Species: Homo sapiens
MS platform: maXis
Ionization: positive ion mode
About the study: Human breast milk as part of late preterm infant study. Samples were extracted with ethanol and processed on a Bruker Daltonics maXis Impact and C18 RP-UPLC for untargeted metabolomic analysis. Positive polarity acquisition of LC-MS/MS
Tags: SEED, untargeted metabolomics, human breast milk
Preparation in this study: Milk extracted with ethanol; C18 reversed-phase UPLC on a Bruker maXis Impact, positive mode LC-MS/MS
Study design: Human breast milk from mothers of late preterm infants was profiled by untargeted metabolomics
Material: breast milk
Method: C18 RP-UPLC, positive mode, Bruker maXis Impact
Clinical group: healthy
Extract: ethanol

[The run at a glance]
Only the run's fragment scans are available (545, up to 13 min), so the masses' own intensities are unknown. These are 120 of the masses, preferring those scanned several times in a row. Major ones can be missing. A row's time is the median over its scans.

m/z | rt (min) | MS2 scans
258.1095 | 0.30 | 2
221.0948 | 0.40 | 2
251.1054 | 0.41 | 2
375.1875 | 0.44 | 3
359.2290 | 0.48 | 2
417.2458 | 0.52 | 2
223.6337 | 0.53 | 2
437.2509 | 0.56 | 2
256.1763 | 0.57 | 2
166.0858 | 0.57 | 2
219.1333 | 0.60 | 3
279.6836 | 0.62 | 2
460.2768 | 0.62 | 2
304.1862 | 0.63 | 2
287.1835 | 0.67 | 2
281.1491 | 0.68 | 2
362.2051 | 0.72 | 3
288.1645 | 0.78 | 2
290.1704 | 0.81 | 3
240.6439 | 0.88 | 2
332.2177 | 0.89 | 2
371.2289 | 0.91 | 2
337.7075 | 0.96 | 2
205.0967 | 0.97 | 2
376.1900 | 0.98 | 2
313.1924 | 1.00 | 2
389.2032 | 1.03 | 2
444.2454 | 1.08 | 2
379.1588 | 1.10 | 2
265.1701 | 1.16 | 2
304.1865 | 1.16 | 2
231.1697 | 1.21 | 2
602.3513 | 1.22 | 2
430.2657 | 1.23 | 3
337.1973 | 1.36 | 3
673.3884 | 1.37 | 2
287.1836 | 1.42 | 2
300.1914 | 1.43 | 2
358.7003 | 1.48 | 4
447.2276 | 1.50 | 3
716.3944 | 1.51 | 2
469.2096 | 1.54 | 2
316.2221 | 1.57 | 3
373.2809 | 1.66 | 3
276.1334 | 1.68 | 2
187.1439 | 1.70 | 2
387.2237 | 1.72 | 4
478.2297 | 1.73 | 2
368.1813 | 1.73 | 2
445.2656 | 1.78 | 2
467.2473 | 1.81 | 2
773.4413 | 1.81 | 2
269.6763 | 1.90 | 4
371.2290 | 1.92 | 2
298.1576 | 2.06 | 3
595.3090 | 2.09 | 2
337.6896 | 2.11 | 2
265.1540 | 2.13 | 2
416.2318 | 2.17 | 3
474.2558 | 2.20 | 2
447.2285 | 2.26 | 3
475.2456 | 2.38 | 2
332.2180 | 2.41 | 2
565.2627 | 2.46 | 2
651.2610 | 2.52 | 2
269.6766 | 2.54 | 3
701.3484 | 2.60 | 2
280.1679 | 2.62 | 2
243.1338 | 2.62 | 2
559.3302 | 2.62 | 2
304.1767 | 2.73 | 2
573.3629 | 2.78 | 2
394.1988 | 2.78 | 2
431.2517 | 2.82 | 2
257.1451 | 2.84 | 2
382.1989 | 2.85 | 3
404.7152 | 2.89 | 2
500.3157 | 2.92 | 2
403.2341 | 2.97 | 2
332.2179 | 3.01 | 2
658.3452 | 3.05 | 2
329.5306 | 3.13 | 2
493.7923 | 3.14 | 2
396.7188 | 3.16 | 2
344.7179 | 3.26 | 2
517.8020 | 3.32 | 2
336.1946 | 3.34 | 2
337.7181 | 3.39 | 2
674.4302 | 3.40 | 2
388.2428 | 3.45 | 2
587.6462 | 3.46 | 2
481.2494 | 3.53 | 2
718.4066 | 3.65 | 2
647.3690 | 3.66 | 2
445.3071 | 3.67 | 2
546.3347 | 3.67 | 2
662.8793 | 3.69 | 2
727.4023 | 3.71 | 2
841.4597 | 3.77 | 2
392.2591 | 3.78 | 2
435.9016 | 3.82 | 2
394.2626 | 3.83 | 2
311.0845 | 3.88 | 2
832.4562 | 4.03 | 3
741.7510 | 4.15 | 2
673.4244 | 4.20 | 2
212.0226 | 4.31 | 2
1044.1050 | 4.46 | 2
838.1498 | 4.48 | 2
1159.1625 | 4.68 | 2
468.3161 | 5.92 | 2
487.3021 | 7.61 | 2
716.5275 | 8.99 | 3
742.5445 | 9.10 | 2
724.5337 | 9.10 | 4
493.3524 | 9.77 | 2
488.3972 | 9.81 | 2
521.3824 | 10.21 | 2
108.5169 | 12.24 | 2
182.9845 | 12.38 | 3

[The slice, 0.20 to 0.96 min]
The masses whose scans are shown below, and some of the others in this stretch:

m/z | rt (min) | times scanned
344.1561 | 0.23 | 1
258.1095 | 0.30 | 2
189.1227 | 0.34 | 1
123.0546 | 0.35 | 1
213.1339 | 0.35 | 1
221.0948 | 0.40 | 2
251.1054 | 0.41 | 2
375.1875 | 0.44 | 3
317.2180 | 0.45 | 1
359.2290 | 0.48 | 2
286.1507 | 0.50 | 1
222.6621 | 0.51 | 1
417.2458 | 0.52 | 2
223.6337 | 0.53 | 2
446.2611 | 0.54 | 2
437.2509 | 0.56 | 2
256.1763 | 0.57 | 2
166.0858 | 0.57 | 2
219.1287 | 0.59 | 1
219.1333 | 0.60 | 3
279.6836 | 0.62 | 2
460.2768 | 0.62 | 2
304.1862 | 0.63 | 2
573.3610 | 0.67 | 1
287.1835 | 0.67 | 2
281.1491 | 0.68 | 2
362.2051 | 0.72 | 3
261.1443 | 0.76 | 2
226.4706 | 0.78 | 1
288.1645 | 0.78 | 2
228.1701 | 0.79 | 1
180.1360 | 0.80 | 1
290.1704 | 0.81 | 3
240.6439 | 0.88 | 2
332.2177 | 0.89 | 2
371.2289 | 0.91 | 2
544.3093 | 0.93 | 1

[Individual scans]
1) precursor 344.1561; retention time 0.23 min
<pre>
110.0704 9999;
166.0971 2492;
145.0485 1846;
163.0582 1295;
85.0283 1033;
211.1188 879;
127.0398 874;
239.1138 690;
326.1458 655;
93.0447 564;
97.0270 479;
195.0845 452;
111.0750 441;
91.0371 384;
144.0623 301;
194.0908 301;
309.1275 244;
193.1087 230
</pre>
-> By mass alone: 110.0704 C5H8N3+, 85.0283 C4H5O2+. Candidate ion formulas, none certain: C13H22N5O6+, score 0.16. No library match.

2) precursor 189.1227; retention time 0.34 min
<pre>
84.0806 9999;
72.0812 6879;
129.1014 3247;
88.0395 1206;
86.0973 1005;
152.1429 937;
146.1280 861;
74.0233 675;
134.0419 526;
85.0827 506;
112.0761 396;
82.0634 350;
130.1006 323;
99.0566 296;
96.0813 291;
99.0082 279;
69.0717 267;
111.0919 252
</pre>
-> Likely formula C8H16N2O3 ([M+H]+, ion C8H17N2O3+). Class: Carboxylic acids and derivatives.
Ranked candidates for C8H16N2O3 [M+H]+:
- 36% N-alpha-acetyllysine, CC(=O)NC(CCCCN)C(=O)O
- 64% other
Annotated peaks:
- 72.0812 C4H10N+
- 74.0233 C2H4NO2+
- 84.0806 C5H10N+
- 88.0395 C3H6NO2+

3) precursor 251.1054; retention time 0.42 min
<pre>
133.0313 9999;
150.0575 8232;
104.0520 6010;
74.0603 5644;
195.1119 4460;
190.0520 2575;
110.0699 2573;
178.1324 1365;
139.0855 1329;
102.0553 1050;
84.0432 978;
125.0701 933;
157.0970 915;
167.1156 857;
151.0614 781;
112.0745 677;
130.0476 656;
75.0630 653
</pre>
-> Likely Thr-Met, CSCCC(NC(=O)C(N)C(C)O)C(=O)O or a close isomer (C9H18N2O4S, [M+H]+). Class: Carboxylic acids and derivatives.
Ranked candidates for C9H18N2O4S [M+H]+:
- 45% Thr-Met, CSCCC(NC(=O)C(N)C(C)O)C(=O)O
- 55% other
Annotated peaks:
- 74.0603 C3H8NO+
- 84.0432 C4H6NO+
- 102.0553 C4H8NO2+
- 104.0520 C4H10NS+
- 125.0701 C6H9N2O+
- 133.0313 C5H9O2S+
- 139.0855 C7H11N2O+
- 150.0575 C5H12NO2S+
- 157.0970 C7H13N2O2+ (C2H6O2S lost)
- 190.0520 C7H12NO3S+ (C2H7NO lost)

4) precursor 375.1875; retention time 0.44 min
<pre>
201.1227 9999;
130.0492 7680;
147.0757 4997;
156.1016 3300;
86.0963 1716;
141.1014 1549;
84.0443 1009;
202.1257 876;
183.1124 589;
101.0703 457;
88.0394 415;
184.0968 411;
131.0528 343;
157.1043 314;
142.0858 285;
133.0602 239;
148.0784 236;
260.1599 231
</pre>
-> [M+H]+ of C15H26N4O7; a weak lead is Asp-Ile-Gln, CCC(C)C(NC(=O)C(N)CC(=O)O)C(=O)NC(CCC(N)=O)C(=O)O or something close to it. Class: Polypeptides.
Ranked candidates for C15H26N4O7 [M+H]+:
- 37% Asp-Ile-Gln, CCC(C)C(NC(=O)C(N)CC(=O)O)C(=O)NC(CCC(N)=O)C(=O)O
- 63% other
Annotated peaks:
- 84.0443 C4H6NO+
- 86.0963 C5H12N+
- 88.0394 C3H6NO2+
- 101.0703 C4H9N2O+
- 130.0492 C5H8NO3+
- 141.1014 C7H13N2O+
- 147.0757 C5H11N2O3+
- 156.1016 C8H14NO2+
- 183.1124 C9H15N2O2+
- 184.0968 C9H14NO3+
- 201.1227 C9H17N2O3+

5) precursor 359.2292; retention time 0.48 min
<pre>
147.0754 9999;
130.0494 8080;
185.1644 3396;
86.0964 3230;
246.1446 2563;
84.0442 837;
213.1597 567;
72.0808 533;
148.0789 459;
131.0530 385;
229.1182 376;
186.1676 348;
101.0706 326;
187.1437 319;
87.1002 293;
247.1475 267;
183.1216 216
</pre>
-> Likely formula C16H30N4O5 ([M+H]+, ion C16H31N4O5+). Class: Polypeptides.
Ranked candidates for C16H30N4O5 [M+H]+:
- 21% Val-Leu-Gln, CC(C)CC(NC(=O)C(N)C(C)C)C(=O)NC(CCC(N)=O)C(=O)O
- 12% Val-Ile-Gln, CCC(C)C(NC(=O)C(N)C(C)C)C(=O)NC(CCC(N)=O)C(=O)O
- 67% other
Annotated peaks:
- 72.0808 C4H10N+
- 84.0442 C4H6NO+
- 86.0964 C5H12N+
- 130.0494 C5H8NO3+
- 147.0754 C5H11N2O3+
- 185.1644 C10H21N2O+
- 213.1597 C11H21N2O2+
- 246.1446 C10H20N3O4+

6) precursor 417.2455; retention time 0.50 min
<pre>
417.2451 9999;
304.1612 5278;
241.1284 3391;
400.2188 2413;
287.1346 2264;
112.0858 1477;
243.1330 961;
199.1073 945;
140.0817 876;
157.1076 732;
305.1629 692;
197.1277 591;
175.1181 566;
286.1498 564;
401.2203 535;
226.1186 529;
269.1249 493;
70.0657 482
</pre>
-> [M+H]+ of C17H32N6O6; a weak lead is Arg-Glu-Ile, CCC(C)C(NC(=O)C(CCC(=O)O)NC(=O)C(N)CCCN=C(N)N)C(=O)O or something close to it. Class: Polypeptides.
Ranked candidates for C17H32N6O6 [M+H]+:
- 16% Arg-Glu-Ile, CCC(C)C(NC(=O)C(CCC(=O)O)NC(=O)C(N)CCCN=C(N)N)C(=O)O
- 10% Arg-Glu-Leu, CC(C)CC(NC(=O)C(CCC(=O)O)NC(=O)C(N)CCCN=C(N)N)C(=O)O
- 74% other
Annotated peaks:
- 70.0657 C4H8N+
- 112.0858 C5H10N3+
- 140.0817 C6H10N3O+
- 157.1076 C6H13N4O+
- 175.1181 C6H15N4O2+
- 197.1277 C10H17N2O2+
- 199.1073 C9H15N2O3+
- 226.1186 C10H16N3O3+
- 241.1284 C10H17N4O3+
- 286.1498 C11H20N5O4+
- 287.1346 C11H19N4O5+
- 304.1612 C11H22N5O5+
- 400.2188 C17H30N5O6+ (NH3 lost)
- 417.2451 precursor

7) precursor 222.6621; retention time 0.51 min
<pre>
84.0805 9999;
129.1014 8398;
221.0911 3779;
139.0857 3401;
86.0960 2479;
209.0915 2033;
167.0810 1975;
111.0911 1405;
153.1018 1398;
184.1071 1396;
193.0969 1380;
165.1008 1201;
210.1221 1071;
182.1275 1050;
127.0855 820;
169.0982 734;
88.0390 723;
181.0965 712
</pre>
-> No confident formula. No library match.

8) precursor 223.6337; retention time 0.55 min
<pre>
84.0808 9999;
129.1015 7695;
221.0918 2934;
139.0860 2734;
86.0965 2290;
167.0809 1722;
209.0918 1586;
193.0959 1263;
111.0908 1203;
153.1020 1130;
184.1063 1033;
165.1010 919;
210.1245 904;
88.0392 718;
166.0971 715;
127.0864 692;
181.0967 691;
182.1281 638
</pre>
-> No confident formula. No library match.

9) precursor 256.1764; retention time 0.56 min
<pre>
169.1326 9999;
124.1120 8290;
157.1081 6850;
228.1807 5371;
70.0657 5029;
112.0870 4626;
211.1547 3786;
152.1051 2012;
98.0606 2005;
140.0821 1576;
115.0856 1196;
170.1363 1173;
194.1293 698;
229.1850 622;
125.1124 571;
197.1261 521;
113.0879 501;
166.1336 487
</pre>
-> Best ion formula, uncertain: C11H22N5O2+.
Annotated peaks:
- 70.0657 C4H8N+
- 98.0606 C5H8NO+
- 112.0870 C5H10N3+
- 115.0856 C5H11N2O+
- 124.1120 C8H14N+
- 140.0821 C6H10N3O+
- 152.1051 C7H12N4+•
- 157.1081 C6H13N4O+ (C5H9NO lost)
- 166.1336 C9H16N3+ (C2H6N2O2 lost)
- 169.1326 C9H17N2O+ (C2H5N3O lost)
- 194.1293 C10H16N3O+ (CH6N2O lost)
- 211.1547 C10H19N4O+ (CH3NO lost)
- 228.1807 C10H22N5O+ (CO lost)

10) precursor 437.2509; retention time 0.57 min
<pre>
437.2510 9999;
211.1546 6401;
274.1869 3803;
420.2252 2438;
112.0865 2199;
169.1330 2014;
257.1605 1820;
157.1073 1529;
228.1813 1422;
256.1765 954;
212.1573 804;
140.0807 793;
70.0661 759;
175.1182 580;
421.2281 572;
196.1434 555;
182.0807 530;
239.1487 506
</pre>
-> Precursor loses NH3 to 420.2252. By mass alone: 157.1073 C6H13N4O+, 140.0807 C6H10N3O+. Candidate ion formulas, none certain: C20H33N6O5+, score 0.16. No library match.

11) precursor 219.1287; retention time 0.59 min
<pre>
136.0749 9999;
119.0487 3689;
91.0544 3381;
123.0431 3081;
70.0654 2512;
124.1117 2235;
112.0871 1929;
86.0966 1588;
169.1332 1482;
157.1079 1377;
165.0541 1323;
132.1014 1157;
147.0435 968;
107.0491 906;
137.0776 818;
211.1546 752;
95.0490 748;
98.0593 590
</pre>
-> By mass alone: 124.1117 C8H14N+, 86.0966 C5H12N+, 70.0654 C4H8N+. No confident formula. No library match.

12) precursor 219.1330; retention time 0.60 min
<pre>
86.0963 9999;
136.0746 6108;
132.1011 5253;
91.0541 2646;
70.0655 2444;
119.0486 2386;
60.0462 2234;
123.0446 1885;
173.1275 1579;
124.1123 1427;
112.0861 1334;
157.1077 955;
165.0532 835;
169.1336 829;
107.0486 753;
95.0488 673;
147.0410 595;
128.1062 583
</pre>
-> [M+H]+ of C9H18N2O4; a weak lead is Serylleucine, CC(C)CC(NC(=O)C(N)CO)C(=O)O or something close to it. Class: Carboxylic acids and derivatives.
Ranked candidates for C9H18N2O4 [M+H]+:
- 46% Serylleucine, CC(C)CC(NC(=O)C(N)CO)C(=O)O
- 5% Ser-Ile, CCC(C)C(NC(=O)C(N)CO)C(=O)O
- 3% isoleucylserine, CCC(C)C(N)C(=O)NC(CO)C(=O)O
- 46% other
Annotated peaks:
- 70.0655 C4H8N+
- 86.0963 C5H12N+
- 91.0541 C7H7+
- 95.0488 C6H7O+
- 107.0486 C7H7O+
- 119.0486 C8H7O+
- 123.0446 C7H7O2+
- 124.1123 C8H14N+ (CH5NO4 lost)
- 128.1062 C7H14NO+ (C2H5NO3 lost)
- 132.1011 C6H14NO2+ (C3H5NO2 lost)
- 136.0746 C8H10NO+
- 173.1275 C8H17N2O2+ (CH2O2 lost)

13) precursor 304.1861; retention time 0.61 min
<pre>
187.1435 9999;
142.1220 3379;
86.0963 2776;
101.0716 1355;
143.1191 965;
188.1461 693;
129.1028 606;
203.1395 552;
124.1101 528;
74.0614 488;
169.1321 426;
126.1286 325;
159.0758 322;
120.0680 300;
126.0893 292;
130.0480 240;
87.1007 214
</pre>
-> [M+H]+ of C13H25N3O5; a weak lead is Thr-Ala-Ile, CCC(C)C(NC(=O)C(C)NC(=O)C(N)C(C)O)C(=O)O or something close to it.
Annotated peaks:
- 86.0963 C5H12N+
- 101.0716 C4H9N2O+
- 142.1220 C8H16NO+
- 169.1321 C9H17N2O+
- 187.1435 C9H19N2O2+
- 203.1395 C9H19N2O3+

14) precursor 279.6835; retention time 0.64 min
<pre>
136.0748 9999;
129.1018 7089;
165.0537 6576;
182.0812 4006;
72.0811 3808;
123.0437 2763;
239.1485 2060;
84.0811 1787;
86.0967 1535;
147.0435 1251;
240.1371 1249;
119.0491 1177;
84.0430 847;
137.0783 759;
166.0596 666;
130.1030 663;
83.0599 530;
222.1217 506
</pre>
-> By mass alone: 72.0811 C4H10N+. No confident formula. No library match.

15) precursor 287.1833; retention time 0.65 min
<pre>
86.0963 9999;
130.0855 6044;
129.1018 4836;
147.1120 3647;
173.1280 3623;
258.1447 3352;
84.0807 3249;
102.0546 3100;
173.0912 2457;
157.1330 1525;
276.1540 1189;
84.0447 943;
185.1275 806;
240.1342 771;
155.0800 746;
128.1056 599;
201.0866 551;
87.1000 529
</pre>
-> By mass alone: 86.0963 C5H12N+, 84.0807 C5H10N+, 84.0447 C4H6NO+. No confident formula. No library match.

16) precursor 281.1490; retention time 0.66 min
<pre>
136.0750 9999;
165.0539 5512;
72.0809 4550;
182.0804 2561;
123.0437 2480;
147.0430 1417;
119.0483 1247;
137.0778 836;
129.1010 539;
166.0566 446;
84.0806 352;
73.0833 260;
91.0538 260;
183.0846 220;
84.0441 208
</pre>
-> Likely formula C14H20N2O4 ([M+H]+, ion C14H21N2O4+). Class: Carboxylic acids and derivatives.
Annotated peaks:
- 72.0809 C4H10N+
- 119.0483 C8H7O+
- 123.0437 C7H7O2+
- 136.0750 C8H10NO+
- 147.0430 C9H7O2+
- 165.0539 C9H9O3+
- 182.0804 C9H12NO3+ (C5H9NO lost)

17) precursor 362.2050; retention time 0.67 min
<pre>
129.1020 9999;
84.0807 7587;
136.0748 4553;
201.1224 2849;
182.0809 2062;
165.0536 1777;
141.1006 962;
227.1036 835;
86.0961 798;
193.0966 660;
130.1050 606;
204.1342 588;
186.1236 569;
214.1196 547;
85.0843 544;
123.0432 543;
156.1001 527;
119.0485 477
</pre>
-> By mass alone: 86.0961 C5H12N+, 84.0807 C5H10N+. No confident formula. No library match.

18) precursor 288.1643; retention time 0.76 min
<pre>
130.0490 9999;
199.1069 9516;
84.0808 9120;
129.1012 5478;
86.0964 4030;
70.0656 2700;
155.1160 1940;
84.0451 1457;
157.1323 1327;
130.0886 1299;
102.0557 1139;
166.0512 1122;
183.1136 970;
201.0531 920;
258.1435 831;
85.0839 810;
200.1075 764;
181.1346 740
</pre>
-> By mass alone: 86.0964 C5H12N+, 84.0808 C5H10N+, 70.0656 C4H8N+. No confident formula. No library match.

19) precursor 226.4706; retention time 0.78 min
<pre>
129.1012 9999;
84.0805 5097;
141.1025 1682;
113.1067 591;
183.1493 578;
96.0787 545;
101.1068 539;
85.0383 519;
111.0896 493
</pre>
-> No confident formula. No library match.

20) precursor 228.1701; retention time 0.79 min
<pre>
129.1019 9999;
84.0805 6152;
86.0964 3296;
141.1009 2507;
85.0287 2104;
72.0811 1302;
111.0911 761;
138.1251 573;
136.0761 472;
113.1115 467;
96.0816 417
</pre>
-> Best ion formula, uncertain: C11H22N3O2+. The call may need more than this one scan.
Annotated peaks:
- 72.0811 C4H10N+
- 84.0805 C5H10N+
- 85.0287 C4H5O2+
- 86.0964 C5H12N+
- 111.0911 C6H11N2+
- 136.0761 C8H10NO+
- 141.1009 C7H13N2O+ (C4H9NO lost)

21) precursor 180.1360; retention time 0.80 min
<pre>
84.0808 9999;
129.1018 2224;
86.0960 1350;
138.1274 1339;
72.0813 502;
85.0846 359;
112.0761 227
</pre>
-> By mass alone: 138.1274 C9H16N+, 86.0960 C5H12N+, 84.0808 C5H10N+, 72.0813 C4H10N+. No confident formula. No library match.

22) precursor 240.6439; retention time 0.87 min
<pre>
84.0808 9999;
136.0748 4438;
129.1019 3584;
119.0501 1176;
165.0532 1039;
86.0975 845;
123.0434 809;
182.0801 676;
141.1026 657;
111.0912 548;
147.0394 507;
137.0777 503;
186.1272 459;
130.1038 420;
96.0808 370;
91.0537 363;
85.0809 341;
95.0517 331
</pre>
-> No confident formula. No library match.

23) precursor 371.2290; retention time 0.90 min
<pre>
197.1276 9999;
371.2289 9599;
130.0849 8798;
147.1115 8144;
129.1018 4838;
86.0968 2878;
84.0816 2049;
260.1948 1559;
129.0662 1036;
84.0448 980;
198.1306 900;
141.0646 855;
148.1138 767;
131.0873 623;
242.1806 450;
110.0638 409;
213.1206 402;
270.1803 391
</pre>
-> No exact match. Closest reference: PyroGlu-Pro-Lys, NCCCCC(NC(=O)C1CCCN1C(=O)C1CCC(=O)N1)C(=O)O ([M+H]+ 355.1976), shifted by +16.0313 (+CH4). So [M+H]+ of C17H30N4O5. Treat the relationship as a lead only.
Annotated peaks:
- 84.0448 C4H6NO+
- 86.0968 C5H12N+
- 130.0849 C6H12NO2+
- 147.1115 C6H15N2O2+
- 197.1276 C10H17N2O2+
- 260.1948 C12H26N3O3+
- 371.2289 precursor

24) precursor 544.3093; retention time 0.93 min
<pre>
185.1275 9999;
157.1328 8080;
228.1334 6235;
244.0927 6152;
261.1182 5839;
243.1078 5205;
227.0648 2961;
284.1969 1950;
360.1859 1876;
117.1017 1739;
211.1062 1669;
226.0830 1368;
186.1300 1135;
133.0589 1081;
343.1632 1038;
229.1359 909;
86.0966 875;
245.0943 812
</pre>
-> Likely formula C23H41N7O8 ([M+H]+, ion C23H42N7O8+). Class: Carboxylic acids and derivatives.
Annotated peaks:
- 86.0966 C5H12N+
- 117.1017 C5H13N2O+
- 157.1328 C8H17N2O+
- 185.1275 C9H17N2O2+
- 211.1062 C10H15N2O3+
- 226.0830 C10H8N7+
- 227.0648 C9H11N2O5+
- 228.1334 C10H18N3O3+
- 261.1182 C9H17N4O5+
- 284.1969 C14H26N3O3+
- 343.1632 C16H25NO7+•
- 360.1859 C14H26N5O6+

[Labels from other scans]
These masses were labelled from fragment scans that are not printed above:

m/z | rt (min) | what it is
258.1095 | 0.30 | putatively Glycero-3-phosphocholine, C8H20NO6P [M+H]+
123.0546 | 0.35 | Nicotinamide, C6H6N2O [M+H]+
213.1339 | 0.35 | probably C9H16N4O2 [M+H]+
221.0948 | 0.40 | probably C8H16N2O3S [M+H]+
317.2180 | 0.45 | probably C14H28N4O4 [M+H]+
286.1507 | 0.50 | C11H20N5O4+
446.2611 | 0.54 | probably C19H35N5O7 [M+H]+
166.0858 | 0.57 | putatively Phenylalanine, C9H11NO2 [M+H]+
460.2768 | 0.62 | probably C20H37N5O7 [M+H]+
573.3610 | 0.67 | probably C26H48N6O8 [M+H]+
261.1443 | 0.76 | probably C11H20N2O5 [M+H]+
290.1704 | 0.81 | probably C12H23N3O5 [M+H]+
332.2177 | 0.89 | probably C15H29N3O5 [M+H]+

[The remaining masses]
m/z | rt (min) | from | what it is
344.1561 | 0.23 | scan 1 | unassigned
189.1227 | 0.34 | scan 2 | probably C8H16N2O3 [M+H]+
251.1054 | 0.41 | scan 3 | likely Thr-Met or an isomer, C9H18N2O4S [M+H]+
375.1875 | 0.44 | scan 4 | tentatively Asp-Ile-Gln or an isomer, C15H26N4O7 [M+H]+
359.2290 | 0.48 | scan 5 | probably C16H30N4O5 [M+H]+
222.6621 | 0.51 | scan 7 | unassigned
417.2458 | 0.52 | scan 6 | tentatively Arg-Glu-Ile or an isomer, C17H32N6O6 [M+H]+
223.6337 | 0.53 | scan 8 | unassigned
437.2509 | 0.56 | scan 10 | unassigned
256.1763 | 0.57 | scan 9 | tentatively C11H22N5O2+
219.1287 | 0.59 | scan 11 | unassigned
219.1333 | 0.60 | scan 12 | tentatively Serylleucine or an isomer, C9H18N2O4 [M+H]+
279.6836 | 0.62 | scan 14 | unassigned
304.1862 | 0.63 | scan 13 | tentatively Thr-Ala-Ile or an isomer, C13H25N3O5 [M+H]+
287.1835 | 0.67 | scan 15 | unassigned
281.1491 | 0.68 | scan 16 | probably C14H20N2O4 [M+H]+
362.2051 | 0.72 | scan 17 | unassigned
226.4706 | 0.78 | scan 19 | unassigned
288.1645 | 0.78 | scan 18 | unassigned
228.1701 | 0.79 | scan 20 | tentatively C11H22N3O2+
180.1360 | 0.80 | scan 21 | unassigned
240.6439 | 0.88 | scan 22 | unassigned
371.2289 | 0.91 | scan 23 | probably C17H30N4O5 [M+H]+
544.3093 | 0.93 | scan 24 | probably C23H41N7O8 [M+H]+